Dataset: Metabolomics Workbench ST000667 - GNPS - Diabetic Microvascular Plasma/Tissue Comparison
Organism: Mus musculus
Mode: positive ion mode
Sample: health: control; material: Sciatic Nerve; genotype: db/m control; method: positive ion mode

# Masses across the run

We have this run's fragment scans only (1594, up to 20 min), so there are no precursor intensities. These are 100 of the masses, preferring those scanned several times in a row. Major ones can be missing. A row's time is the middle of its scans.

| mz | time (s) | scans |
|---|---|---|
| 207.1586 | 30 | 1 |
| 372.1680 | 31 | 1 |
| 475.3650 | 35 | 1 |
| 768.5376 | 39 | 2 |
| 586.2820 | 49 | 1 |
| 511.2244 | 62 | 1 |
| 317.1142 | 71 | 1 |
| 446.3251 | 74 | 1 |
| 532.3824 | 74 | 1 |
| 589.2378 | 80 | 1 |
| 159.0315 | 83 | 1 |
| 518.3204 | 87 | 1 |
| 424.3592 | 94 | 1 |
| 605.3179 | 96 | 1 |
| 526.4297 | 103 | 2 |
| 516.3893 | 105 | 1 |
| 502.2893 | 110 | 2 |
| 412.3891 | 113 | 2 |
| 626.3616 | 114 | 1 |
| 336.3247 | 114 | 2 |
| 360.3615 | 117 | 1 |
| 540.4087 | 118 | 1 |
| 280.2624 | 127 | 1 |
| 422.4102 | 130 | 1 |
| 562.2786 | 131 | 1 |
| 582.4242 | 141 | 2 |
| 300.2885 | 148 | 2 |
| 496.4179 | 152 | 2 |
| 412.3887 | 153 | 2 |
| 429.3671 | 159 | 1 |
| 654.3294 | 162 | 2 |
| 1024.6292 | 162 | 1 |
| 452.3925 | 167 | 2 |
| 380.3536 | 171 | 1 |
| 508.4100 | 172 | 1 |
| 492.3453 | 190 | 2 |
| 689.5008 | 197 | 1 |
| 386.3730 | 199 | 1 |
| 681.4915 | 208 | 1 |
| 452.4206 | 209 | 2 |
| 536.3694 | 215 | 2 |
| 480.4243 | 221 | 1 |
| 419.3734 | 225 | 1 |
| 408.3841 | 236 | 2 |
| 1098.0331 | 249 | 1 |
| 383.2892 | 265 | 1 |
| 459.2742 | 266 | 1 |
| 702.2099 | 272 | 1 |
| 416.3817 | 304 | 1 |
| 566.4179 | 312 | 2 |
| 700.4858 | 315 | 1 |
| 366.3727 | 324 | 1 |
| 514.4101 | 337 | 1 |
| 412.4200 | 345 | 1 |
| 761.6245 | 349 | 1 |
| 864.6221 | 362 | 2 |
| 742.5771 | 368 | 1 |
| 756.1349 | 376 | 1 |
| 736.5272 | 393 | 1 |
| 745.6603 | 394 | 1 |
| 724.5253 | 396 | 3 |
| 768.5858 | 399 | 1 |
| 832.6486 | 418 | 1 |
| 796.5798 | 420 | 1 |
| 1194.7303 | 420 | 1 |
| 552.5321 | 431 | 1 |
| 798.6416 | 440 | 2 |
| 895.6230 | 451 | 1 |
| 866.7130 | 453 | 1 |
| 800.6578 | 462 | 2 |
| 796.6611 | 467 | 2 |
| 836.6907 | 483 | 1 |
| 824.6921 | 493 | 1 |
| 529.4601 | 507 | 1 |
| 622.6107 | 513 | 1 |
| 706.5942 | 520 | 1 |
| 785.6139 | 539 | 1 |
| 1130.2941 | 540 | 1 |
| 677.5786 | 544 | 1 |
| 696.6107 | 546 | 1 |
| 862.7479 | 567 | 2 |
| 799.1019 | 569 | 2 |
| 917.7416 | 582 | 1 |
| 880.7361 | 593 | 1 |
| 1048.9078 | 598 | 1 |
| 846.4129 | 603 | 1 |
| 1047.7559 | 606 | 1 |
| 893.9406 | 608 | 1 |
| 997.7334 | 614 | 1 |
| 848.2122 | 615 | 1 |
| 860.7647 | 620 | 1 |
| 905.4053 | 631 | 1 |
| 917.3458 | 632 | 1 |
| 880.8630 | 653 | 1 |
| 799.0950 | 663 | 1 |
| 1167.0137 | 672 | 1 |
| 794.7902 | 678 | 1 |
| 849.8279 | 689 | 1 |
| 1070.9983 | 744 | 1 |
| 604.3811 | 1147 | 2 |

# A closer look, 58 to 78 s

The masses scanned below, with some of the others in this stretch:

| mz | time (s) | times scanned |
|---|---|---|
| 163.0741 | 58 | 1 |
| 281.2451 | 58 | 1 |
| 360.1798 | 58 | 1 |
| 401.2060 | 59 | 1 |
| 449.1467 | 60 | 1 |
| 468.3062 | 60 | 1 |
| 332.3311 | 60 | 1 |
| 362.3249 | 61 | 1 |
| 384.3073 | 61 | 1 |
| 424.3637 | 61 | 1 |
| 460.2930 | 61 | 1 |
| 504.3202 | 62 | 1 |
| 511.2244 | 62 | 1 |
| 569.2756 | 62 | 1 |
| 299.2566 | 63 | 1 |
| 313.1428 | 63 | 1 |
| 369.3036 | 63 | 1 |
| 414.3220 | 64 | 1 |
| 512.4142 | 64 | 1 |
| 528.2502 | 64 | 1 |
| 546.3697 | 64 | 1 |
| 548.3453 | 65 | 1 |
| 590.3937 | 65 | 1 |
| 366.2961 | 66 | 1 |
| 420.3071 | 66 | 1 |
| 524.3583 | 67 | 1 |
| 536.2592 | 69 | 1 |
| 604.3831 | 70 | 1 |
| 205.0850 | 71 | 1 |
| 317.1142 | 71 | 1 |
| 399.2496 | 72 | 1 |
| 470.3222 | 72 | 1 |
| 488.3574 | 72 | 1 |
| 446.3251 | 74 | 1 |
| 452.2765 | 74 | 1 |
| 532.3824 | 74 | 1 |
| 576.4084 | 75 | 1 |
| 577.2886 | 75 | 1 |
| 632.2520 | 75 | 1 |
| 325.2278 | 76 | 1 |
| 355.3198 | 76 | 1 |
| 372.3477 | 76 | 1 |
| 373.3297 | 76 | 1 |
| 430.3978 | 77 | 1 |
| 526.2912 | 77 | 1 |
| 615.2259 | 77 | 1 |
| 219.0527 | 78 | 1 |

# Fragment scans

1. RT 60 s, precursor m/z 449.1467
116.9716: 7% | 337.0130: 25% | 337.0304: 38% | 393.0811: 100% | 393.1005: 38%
Ion formula probably C19H31O8P2+. A better scan would help confirm this.

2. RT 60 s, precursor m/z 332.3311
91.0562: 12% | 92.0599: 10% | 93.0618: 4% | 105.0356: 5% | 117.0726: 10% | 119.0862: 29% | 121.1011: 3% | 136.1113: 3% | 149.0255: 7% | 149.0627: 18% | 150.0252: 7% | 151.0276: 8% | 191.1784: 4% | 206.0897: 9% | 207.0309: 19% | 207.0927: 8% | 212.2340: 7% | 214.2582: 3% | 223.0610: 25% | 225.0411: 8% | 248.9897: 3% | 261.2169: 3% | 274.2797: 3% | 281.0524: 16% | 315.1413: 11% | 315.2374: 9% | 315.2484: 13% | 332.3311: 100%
Ion formula C23H42N+; adduct and structure open. A better scan would help confirm this.

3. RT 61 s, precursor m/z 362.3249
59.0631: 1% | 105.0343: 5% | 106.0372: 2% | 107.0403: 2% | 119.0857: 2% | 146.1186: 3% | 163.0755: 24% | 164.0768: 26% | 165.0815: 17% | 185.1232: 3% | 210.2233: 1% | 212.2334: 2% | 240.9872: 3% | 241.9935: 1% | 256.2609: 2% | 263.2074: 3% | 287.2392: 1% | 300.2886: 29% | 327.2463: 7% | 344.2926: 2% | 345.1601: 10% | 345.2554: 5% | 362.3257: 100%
Likely CCCCCCCCCCCCN(CCOCCO)CCOCCO or a close isomer (C20H43NO4, [M+H]+).

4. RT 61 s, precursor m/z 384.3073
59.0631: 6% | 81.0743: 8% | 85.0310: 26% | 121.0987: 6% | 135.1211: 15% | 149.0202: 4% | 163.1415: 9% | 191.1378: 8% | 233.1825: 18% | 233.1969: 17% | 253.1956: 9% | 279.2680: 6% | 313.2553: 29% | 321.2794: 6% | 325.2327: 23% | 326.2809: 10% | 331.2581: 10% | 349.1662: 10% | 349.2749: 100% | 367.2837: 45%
Elutes with scan 3, and the two masses fit one molecule, C20H43NO4, as [M+H]+ there and [M+Na]+ here. From this scan alone: Precursor loses NH3 to 367.2837. Formula candidates: C22H42NO4+, score 0.35. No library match.

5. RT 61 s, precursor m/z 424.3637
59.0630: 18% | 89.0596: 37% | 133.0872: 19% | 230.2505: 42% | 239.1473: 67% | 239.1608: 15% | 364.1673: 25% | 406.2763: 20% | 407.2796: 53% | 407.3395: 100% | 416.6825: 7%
Ion formula probably C22H50NO6+. A better scan would help confirm this.

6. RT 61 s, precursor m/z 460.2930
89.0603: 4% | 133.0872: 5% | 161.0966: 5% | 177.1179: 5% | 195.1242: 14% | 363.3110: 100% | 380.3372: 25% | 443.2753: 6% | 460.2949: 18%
Tentatively CCCCCCCCCCCCOCCOCCOCCOCCOS(=O)(=O)O or a related isomer (C20H42O8S, [M+NH4]+). Class: Organic sulfuric acids and derivatives.
Assigned peaks: 89.0603 C4H9O2+ | 161.0966 C11H13O+ | 195.1242 C11H17NO2+• | 363.3110 C20H43O5+ (loss of H3NO3S) | 460.2949 C20H46NO8S+ (precursor)

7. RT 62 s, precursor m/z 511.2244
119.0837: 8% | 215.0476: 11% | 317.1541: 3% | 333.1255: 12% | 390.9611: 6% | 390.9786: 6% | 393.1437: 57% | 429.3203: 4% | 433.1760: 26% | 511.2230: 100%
Formula candidates: C28H35N2O5S+, score 0.09. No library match.

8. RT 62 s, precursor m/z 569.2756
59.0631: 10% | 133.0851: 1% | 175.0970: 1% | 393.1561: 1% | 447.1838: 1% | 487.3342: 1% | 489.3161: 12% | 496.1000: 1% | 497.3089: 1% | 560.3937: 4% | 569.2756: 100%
Ion formula probably C24H50KO10S+. Another ion of the same compound would help confirm this.

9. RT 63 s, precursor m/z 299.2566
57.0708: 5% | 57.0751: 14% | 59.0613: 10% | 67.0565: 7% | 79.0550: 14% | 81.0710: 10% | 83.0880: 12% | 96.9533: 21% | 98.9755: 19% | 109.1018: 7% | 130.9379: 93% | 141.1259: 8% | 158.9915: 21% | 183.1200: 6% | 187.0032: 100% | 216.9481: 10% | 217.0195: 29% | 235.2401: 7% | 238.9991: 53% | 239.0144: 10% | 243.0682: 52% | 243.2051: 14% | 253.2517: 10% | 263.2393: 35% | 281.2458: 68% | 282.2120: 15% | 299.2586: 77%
Ion formula probably C18H35O3+. Some main peaks are unassigned, so the spectrum may be mixed.

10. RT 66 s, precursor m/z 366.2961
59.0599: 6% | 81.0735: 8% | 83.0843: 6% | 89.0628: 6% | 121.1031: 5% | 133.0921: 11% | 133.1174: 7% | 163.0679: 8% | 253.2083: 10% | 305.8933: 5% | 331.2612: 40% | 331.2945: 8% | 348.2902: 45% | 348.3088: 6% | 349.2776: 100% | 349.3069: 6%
Precursor loses H2O + NH3 to 331.2612. Fragments with one fitting formula: 59.0599 C2H7N2+. Formula: undetermined. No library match.

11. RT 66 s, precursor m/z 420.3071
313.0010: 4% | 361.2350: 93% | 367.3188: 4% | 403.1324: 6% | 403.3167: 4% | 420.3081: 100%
C23H43NNaO4+; most likely C23H43NO4 as [M+Na]+. No structure assigned. Class: Fatty Acyls.
Assigned peaks: 361.2350 C20H34NaO4+ (loss of C3H9N) | 367.3188 C23H43O3+ (loss of NNaO) | 420.3081 C23H43NNaO4+ (precursor)

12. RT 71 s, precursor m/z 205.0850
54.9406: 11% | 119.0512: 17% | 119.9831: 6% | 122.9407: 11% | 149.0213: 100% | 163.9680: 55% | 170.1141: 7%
Ion formula C12H13O3+; adduct and structure open. A better scan would help confirm this. Some main peaks are unassigned, so the spectrum may be mixed.

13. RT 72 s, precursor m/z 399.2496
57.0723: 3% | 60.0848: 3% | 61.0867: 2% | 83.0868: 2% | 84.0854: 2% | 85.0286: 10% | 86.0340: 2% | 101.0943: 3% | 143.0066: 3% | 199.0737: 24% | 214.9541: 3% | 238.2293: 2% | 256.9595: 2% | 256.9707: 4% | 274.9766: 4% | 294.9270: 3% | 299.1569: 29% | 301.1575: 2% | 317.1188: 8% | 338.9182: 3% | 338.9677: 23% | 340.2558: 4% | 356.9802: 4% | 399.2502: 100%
Ion formula C18H40O7P+; adduct and structure open.

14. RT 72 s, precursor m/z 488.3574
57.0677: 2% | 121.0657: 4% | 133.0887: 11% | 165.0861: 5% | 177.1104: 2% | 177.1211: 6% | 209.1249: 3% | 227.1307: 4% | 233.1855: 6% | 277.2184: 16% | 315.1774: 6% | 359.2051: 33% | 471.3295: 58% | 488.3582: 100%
Likely CC(C)(C)CC(C)(C)c1ccc(OCCOCCOCCOCCOCCOCCO)cc1 (C26H46O7, [M+NH4]+). Class: Benzene and substituted derivatives.
Assigned peaks: 121.0657 C8H9O+ | 359.2051 C18H31O7+ (*c1ccc(OCCOCCOCCOCCOCCOCCO)cc1) | 471.3295 C26H47O7+ (loss of NH3) | 488.3582 C26H50NO7+ (precursor)
Chance of each structure for C26H46O7 [M+NH4]+: CC(C)(C)CC(C)(C)c1ccc(OCCOCCOCCOCCOCCOCCO)cc1 78% | not listed 22%

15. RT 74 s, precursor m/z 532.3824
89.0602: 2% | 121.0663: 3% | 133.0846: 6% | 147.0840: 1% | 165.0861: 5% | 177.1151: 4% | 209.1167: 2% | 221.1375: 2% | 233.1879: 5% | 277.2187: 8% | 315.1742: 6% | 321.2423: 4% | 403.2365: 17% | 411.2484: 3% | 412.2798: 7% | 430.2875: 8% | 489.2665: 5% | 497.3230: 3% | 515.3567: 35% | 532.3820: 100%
Ion formula probably C28H54NO8+. A better scan would help confirm this.

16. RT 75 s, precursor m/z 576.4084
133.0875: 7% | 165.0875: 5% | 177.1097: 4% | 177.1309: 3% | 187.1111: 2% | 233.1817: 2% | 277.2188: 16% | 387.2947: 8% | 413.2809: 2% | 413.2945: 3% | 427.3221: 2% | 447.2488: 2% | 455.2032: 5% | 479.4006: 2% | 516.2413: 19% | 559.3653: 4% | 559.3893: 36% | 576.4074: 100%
Ion formula C30H58NO9+; adduct and structure open. A better scan would help confirm this.

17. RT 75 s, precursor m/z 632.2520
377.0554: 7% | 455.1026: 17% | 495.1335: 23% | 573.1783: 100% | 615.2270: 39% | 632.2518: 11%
Precursor loses NH3 to 615.2270. Formula candidates: C28H42NO15+, score 0.63; C41H34N3O4+, score 0.16. Top candidate: [M+NH4]+ of C28H38O15. Assuming C28H42NO15+: fragments: 615.2270 C28H39O15+, 573.1783 C25H33O15+, 495.1335 C19H27O15+, 455.1026 C16H23O15+, 377.0554 C10H17O15+. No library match.

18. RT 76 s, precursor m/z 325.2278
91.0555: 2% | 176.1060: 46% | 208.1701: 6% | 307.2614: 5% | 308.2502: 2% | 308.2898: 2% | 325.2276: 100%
Formula candidates: C21H29N2O+, score 0.30. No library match.

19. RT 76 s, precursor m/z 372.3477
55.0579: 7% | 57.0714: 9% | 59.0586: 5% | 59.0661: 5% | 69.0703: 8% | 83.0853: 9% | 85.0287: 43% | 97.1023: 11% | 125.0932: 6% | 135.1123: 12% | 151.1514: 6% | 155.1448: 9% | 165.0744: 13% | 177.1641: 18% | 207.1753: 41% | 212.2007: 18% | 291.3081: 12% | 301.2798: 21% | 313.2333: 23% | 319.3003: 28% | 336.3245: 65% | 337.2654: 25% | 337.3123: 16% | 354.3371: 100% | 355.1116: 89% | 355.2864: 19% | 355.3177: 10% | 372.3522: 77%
Ion formula probably C22H46NO3+.
Assigned peaks: 69.0703 C5H9+ | 83.0853 C6H11+ | 85.0287 C4H5O2+ | 97.1023 C7H13+ | 177.1641 C13H21+ | 212.2007 C13H26NO+ | 319.3003 C22H39O+ (loss of 2 H2O + NH3) | 336.3245 C22H42NO+ (loss of 2 H2O) | 337.3123 C22H41O2+ (loss of H2O + NH3) | 354.3371 C22H44NO2+ (loss of H2O)

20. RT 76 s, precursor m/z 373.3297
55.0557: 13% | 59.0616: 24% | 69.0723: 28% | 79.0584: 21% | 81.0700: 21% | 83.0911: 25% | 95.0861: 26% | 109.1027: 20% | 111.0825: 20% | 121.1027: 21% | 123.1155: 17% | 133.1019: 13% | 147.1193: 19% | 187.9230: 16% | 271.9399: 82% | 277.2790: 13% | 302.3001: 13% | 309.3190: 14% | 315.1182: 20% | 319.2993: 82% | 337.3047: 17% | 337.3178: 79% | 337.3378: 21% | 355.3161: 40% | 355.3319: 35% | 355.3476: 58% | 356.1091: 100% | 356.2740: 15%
Ion formula probably C22H45O4+.

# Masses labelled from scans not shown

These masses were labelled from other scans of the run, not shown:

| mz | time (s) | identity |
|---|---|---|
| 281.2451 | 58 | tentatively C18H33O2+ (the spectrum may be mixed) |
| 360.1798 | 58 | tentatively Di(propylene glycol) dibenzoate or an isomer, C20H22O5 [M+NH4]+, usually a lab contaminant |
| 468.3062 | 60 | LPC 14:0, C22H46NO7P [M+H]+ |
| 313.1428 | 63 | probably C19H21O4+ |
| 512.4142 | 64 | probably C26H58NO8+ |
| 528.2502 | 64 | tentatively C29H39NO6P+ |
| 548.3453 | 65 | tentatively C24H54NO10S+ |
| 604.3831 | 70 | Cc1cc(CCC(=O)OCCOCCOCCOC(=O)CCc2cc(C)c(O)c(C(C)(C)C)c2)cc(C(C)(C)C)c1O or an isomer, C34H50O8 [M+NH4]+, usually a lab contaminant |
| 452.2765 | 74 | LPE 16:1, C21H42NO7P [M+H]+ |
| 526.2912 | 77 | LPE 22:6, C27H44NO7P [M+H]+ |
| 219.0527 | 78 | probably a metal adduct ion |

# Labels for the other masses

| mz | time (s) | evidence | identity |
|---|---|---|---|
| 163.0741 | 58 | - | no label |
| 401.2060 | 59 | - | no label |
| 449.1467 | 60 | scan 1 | tentatively C19H31O8P2+ |
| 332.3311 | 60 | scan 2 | probably C23H42N+ |
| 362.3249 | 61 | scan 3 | likely CCCCCCCCCCCCN(CCOCCO)CCOCCO or an isomer, C20H43NO4 [M+H]+, usually a lab contaminant |
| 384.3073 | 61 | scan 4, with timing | probably [M+Na]+ of the molecule that gives 362.3249 (likely CCCCCCCCCCCCN(CCOCCO)CCOCCO or an isomer), usually a lab contaminant |
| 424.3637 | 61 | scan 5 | tentatively C22H50NO6+ |
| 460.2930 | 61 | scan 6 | tentatively CCCCCCCCCCCCOCCOCCOCCOCCOS(=O)(=O)O or an isomer, C20H42O8S [M+NH4]+, usually a lab contaminant |
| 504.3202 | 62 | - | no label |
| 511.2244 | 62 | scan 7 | no label |
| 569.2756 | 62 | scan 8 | tentatively C24H50KO10S+ |
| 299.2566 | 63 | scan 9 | tentatively C18H35O3+ (the spectrum may be mixed) |
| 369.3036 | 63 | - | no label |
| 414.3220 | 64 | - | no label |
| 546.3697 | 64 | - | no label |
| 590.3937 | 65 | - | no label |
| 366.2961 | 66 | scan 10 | no label |
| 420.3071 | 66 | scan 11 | probably C23H43NO4 [M+Na]+ |
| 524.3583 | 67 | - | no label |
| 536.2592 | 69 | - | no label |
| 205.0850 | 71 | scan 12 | probably C12H13O3+ (the spectrum may be mixed) |
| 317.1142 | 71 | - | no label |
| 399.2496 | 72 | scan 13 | probably C18H40O7P+ |
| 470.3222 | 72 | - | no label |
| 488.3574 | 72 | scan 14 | likely CC(C)(C)CC(C)(C)c1ccc(OCCOCCOCCOCCOCCOCCO)cc1, C26H46O7 [M+NH4]+, usually a lab contaminant |
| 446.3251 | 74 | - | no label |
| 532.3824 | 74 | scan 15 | tentatively C28H54NO8+ |
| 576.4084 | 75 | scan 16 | probably C30H58NO9+ |
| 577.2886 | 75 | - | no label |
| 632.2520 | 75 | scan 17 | no label |
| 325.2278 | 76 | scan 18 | no label |
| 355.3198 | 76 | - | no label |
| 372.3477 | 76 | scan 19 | tentatively C22H46NO3+ |
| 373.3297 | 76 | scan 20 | tentatively C22H45O4+ |
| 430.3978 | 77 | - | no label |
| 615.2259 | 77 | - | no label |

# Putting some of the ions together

- At 61 s, 2 masses probably come from one molecule, likely CCCCCCCCCCCCN(CCOCCO)CCOCCO or an isomer (C20H43NO4), usually a lab contaminant: 362.3249 [M+H]+ and 384.3073 [M+Na]+.